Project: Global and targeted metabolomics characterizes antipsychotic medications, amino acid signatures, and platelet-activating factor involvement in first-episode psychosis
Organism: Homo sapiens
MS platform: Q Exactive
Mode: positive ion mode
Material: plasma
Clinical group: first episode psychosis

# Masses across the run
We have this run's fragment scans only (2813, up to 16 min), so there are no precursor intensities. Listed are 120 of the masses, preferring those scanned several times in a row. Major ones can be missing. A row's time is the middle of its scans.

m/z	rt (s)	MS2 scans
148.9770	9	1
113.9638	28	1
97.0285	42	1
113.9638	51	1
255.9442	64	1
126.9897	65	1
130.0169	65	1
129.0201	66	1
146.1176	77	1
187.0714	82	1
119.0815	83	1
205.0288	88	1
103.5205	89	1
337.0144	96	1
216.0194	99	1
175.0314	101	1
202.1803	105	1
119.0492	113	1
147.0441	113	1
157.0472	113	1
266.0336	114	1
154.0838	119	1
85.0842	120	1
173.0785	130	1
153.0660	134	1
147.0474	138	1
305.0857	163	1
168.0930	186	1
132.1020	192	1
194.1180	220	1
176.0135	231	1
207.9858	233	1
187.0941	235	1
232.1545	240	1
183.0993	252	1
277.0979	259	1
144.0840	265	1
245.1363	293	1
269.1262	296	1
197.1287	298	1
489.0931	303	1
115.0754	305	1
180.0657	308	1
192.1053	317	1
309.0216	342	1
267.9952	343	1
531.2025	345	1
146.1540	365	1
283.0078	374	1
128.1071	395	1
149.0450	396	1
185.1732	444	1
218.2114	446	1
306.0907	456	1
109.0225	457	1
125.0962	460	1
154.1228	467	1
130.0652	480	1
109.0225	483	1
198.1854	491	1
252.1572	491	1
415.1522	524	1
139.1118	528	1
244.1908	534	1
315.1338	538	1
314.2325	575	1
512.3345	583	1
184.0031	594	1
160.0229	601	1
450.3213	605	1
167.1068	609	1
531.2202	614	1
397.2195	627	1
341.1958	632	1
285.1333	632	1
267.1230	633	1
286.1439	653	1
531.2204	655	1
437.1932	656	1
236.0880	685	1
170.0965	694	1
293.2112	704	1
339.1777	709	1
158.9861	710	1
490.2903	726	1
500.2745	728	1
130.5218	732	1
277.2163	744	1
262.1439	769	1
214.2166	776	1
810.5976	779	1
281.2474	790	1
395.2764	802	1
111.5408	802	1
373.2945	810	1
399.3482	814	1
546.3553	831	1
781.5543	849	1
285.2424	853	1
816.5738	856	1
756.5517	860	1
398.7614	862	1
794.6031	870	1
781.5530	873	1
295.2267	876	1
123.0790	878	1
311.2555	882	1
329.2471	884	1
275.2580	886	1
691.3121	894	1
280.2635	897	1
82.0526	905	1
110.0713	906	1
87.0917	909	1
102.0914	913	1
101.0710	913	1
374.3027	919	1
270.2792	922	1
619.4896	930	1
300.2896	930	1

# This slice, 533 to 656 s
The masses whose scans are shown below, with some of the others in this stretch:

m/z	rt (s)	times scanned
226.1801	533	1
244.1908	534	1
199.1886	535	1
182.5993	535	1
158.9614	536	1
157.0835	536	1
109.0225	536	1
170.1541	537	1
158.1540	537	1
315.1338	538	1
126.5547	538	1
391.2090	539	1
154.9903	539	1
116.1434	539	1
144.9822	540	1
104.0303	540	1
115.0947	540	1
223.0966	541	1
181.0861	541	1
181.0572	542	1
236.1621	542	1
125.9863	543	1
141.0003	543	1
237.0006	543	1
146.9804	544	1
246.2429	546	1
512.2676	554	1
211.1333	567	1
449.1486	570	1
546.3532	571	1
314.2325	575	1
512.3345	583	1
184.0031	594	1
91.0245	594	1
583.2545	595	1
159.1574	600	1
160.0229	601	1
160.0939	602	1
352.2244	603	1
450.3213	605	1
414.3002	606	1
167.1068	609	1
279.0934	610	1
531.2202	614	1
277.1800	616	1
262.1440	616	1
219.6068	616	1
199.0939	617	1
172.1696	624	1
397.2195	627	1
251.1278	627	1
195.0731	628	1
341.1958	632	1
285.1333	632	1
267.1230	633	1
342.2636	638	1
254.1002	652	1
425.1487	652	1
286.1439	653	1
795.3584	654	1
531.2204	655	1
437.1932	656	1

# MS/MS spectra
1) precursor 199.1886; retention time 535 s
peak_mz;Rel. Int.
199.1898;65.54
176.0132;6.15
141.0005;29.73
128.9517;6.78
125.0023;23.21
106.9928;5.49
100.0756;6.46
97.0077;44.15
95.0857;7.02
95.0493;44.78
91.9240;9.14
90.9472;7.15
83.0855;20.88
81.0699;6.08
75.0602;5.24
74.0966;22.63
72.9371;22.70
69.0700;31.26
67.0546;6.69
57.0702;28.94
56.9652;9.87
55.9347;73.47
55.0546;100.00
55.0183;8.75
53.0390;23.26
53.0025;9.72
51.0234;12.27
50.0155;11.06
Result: Ion C12H24NO+, likely [M+H]+ of C12H23NO; structure open. What was isolated is the M+1 isotope of that ion. (p = 0.86)

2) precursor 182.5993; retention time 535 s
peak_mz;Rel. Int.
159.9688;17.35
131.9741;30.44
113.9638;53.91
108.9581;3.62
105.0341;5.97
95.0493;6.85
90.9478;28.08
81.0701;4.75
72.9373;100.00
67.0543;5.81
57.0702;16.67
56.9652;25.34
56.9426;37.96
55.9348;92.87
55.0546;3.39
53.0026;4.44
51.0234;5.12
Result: Likely inorganic or metal-containing ion. (p = 0.80)

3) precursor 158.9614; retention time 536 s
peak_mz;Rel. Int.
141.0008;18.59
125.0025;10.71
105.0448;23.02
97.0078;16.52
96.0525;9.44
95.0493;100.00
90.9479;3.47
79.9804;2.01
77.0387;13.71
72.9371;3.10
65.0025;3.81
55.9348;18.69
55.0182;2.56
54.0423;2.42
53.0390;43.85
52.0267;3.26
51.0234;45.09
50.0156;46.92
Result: Not annotated.

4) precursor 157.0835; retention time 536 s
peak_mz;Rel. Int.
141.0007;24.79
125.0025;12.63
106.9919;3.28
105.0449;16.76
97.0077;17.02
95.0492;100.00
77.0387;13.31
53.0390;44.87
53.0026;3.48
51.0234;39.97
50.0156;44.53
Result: Best ion formula, uncertain: C6H14NaO3+. This spectrum alone may not be enough to confirm it.

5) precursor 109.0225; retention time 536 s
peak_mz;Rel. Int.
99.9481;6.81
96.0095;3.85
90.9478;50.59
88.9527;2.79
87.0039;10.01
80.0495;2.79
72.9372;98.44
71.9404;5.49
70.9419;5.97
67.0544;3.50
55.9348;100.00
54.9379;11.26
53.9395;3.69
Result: Likely inorganic or metal-containing ion. (p = 0.80)

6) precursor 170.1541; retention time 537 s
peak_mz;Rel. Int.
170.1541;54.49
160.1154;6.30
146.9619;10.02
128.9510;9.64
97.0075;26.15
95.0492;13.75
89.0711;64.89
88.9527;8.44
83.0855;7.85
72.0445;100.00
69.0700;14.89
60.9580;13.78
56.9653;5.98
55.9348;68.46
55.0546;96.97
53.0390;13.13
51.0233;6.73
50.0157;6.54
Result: Ion C10H20NO+, likely [M+H]+ of C10H19NO; structure open. (p = 0.79).
Peak assignments: 51.0233 C4H3+; 53.0390 C4H5+; 55.0546 C4H7+; 69.0700 C5H9+; 72.0445 C3H6NO+; 83.0855 C6H11+; 170.1541 C10H20NO+ precursor

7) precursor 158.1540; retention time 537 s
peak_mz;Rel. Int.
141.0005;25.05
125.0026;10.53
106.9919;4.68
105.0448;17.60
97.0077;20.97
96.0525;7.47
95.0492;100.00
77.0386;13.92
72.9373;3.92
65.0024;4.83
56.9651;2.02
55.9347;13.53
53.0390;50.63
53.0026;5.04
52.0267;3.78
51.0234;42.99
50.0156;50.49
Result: Best ion formula, uncertain: C9H20NO+. This spectrum alone may not be enough to confirm it. Much of the strong signal is not assigned to this ion.

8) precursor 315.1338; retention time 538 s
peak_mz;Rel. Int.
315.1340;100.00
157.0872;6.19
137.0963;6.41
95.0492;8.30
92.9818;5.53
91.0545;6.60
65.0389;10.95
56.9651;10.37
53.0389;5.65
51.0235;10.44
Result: Best ion formula, uncertain: C17H19N2O4+. (p = 0.72).
Peak assignments: 51.0235 C4H3+; 53.0389 C4H5+; 65.0389 C5H5+; 91.0545 C7H7+; 95.0492 C6H7O+; 137.0963 C9H13O+; 315.1340 C17H19N2O4+ precursor
Ranked candidates for C17H18N2O4 [M+H]+: 0.11 CCOC(=O)NC1(NCc2ccccc2)Oc2ccccc2O1; 0.89 other

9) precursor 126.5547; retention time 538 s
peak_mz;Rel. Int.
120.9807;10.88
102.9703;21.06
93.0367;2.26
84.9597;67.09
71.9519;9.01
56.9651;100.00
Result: Likely inorganic or metal-containing ion. (p = 0.80)

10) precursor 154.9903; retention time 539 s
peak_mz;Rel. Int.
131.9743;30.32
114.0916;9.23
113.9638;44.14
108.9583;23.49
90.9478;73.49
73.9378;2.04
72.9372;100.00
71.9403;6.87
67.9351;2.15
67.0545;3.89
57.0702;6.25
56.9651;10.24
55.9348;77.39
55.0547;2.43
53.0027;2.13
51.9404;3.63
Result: Likely inorganic or metal-containing ion. (p = 0.80)

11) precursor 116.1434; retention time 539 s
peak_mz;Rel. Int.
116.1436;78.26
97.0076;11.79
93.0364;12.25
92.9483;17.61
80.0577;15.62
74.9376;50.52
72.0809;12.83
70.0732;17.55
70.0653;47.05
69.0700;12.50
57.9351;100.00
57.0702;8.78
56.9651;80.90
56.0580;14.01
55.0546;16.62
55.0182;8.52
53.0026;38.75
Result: Fragments with one fitting formula: 72.0809 C4H10N+, 57.0702 C4H9+.

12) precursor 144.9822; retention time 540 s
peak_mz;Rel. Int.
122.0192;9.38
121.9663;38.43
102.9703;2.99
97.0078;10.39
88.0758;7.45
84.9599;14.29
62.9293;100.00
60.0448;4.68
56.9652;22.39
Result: Likely inorganic or metal-containing ion. A better scan would help confirm this. (p = 0.78)

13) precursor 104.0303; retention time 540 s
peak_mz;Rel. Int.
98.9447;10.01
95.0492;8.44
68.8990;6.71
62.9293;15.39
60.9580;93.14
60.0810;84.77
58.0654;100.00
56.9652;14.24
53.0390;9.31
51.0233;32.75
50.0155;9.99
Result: No annotation.

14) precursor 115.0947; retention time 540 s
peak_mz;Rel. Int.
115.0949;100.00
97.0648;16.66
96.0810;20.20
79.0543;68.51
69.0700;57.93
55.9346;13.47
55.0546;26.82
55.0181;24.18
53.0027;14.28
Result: Tentatively Caprolactam, OC1=NCCCCC1 (C6H11NO, [M+H]+). What was isolated is the M+1 isotope of that ion. (p = 0.66)

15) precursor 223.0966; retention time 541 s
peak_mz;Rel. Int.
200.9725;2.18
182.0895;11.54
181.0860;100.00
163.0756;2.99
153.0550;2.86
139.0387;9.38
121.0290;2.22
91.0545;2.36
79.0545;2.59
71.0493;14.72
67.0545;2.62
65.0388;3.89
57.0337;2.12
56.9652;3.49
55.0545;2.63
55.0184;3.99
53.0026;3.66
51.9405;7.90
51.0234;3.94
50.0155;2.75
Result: Ion formula C12H15O4+; adduct and structure open. (p = 1.00). Class: Fatty Acyls.
Peak assignments: 71.0493 C4H7O+; 139.0387 C7H7O3+; 181.0860 C10H13O3+

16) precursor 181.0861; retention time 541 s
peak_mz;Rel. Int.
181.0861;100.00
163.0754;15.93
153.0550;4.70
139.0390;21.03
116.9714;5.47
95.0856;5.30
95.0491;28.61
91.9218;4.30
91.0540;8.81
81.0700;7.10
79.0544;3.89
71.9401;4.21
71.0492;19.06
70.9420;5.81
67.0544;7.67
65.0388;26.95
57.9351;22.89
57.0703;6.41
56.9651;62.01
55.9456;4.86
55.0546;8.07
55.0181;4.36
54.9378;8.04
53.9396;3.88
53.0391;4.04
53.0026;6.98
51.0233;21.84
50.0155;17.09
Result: Ion formula C10H13O3+; adduct and structure open. May be an in-source fragment. (p = 1.00).
Peak assignments: 50.0155 C4H2+•; 51.0233 C4H3+; 53.0026 C3HO+; 53.0391 C4H5+; 55.0181 C3H3O+; 55.0546 C4H7+; 57.0703 C4H9+; 65.0388 C5H5+; 67.0544 C5H7+; 71.0492 C4H7O+; 79.0544 C6H7+; 81.0700 C6H9+; 91.0540 C7H7+; 95.0491 C6H7O+; 95.0856 C7H11+; 139.0390 C7H7O3+; 153.0550 C8H9O3+; 163.0754 C10H11O2+; 181.0861 C10H13O3+ precursor

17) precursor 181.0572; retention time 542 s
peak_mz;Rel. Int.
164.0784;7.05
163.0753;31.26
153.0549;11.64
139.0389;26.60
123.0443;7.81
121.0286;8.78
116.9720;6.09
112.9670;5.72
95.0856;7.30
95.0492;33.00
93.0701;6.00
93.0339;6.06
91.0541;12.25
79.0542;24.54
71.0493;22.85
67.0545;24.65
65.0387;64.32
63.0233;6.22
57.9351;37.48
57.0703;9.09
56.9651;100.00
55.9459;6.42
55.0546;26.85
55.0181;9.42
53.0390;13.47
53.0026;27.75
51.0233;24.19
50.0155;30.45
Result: Fragments with one fitting formula: 71.0493 C4H7O+, 57.0703 C4H9+, 55.0546 C4H7+, 55.0181 C3H3O+, 53.0390 C4H5+, 51.0233 C4H3+.

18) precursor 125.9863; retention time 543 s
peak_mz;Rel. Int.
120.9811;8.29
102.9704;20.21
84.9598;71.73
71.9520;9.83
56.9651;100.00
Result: Likely inorganic or metal-containing ion. (p = 0.80)

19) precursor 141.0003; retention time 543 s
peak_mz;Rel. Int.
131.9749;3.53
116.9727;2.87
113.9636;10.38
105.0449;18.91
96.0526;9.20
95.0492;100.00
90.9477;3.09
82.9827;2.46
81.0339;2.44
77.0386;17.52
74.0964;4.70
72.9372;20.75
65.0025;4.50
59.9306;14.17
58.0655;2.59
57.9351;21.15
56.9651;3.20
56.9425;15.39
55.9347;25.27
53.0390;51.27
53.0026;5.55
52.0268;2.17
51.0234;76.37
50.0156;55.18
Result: Ion formula C6H5O2S+; adduct and structure open. Much of the strong signal is not assigned to this ion.

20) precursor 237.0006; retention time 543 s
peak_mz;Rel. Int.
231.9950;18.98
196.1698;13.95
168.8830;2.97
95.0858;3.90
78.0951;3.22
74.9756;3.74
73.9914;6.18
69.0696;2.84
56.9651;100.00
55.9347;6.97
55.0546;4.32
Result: Likely calcium adduct ion: CaC8H9N2O2S+. (p = 0.56)

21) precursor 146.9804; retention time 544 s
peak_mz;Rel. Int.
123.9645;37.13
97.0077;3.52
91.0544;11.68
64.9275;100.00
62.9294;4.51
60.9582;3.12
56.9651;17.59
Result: Likely inorganic or metal-containing ion. (p = 0.80)

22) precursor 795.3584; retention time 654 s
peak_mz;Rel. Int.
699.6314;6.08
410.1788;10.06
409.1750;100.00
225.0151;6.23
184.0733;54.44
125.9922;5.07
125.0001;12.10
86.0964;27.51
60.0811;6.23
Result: Fragments with one fitting formula: 86.0964 C5H12N+, 60.0811 C3H10N+.

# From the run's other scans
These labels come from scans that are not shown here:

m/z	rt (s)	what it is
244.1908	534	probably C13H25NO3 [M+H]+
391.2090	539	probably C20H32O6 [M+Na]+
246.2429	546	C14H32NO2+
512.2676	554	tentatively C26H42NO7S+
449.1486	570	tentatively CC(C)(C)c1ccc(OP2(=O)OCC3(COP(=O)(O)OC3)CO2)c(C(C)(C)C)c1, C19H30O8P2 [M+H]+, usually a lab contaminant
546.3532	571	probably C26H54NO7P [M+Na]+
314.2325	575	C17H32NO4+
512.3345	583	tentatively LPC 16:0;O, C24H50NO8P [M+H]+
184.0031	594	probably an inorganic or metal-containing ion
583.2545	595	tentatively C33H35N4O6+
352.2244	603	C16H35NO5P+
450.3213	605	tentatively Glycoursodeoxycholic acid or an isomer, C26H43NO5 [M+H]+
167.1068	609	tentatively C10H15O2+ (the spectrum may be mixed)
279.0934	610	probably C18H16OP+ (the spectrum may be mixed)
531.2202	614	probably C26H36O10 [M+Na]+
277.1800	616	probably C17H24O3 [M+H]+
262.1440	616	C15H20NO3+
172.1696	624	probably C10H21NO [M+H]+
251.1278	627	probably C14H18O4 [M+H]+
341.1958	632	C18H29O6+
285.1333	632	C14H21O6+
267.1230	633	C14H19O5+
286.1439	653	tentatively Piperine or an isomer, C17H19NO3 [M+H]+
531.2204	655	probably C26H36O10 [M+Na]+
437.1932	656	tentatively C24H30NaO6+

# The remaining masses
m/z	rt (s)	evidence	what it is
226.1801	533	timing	probably [M+H-H2O]+ of the molecule that gives 244.1908 (C13H25NO3)
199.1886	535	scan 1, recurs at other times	perhaps an isotope peak of C12H24NO+ (perhaps background, or a peak's tail)
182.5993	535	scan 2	probably an inorganic or metal-containing ion
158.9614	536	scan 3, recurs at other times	unlabelled (perhaps background, or a peak's tail)
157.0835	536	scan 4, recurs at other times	tentatively C6H14NaO3+ (perhaps background, or a peak's tail)
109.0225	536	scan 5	probably an inorganic or metal-containing ion
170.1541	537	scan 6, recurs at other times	probably C10H19NO [M+H]+ (perhaps background, or a peak's tail)
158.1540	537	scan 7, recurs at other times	tentatively C9H20NO+ (the spectrum may be mixed) (perhaps background, or a peak's tail)
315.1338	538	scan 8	tentatively C17H19N2O4+
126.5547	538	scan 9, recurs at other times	probably an inorganic or metal-containing ion (perhaps background, or a peak's tail)
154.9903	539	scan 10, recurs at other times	probably an inorganic or metal-containing ion (perhaps background, or a peak's tail)
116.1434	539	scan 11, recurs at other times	unlabelled (perhaps background, or a peak's tail)
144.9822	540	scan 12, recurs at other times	probably an inorganic or metal-containing ion (perhaps background, or a peak's tail)
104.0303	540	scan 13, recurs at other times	unlabelled (perhaps background, or a peak's tail)
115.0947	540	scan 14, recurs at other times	perhaps an isotope peak of C6H12NO+ (perhaps background, or a peak's tail)
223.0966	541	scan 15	C12H15O4+
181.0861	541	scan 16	C10H13O3+
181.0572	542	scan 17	unlabelled
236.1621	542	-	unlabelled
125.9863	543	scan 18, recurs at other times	probably an inorganic or metal-containing ion (perhaps background, or a peak's tail)
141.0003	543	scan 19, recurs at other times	probably C6H5O2S+ (the spectrum may be mixed) (perhaps background, or a peak's tail)
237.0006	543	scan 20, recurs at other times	probably a calcium adduct ion (perhaps background, or a peak's tail)
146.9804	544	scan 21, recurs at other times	probably an inorganic or metal-containing ion (perhaps background, or a peak's tail)
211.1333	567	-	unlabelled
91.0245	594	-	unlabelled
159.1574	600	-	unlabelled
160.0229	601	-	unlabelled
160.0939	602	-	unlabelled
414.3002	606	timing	probably [M+H-2H2O]+ of the molecule that gives 450.3213 (tentatively Glycoursodeoxycholic acid or an isomer)
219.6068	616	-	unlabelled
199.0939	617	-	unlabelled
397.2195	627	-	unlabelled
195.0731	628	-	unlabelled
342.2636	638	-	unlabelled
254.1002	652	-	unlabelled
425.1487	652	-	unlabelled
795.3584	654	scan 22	unlabelled

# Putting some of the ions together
- At 534 s, 2 masses probably come from one molecule, C13H25NO3: 244.1908 [M+H]+ and 226.1801 [M+H-H2O]+.
- At 605 s, 2 masses probably come from one molecule, tentatively Glycoursodeoxycholic acid or an isomer (C26H43NO5): 450.3213 [M+H]+ and 414.3002 [M+H-2H2O]+.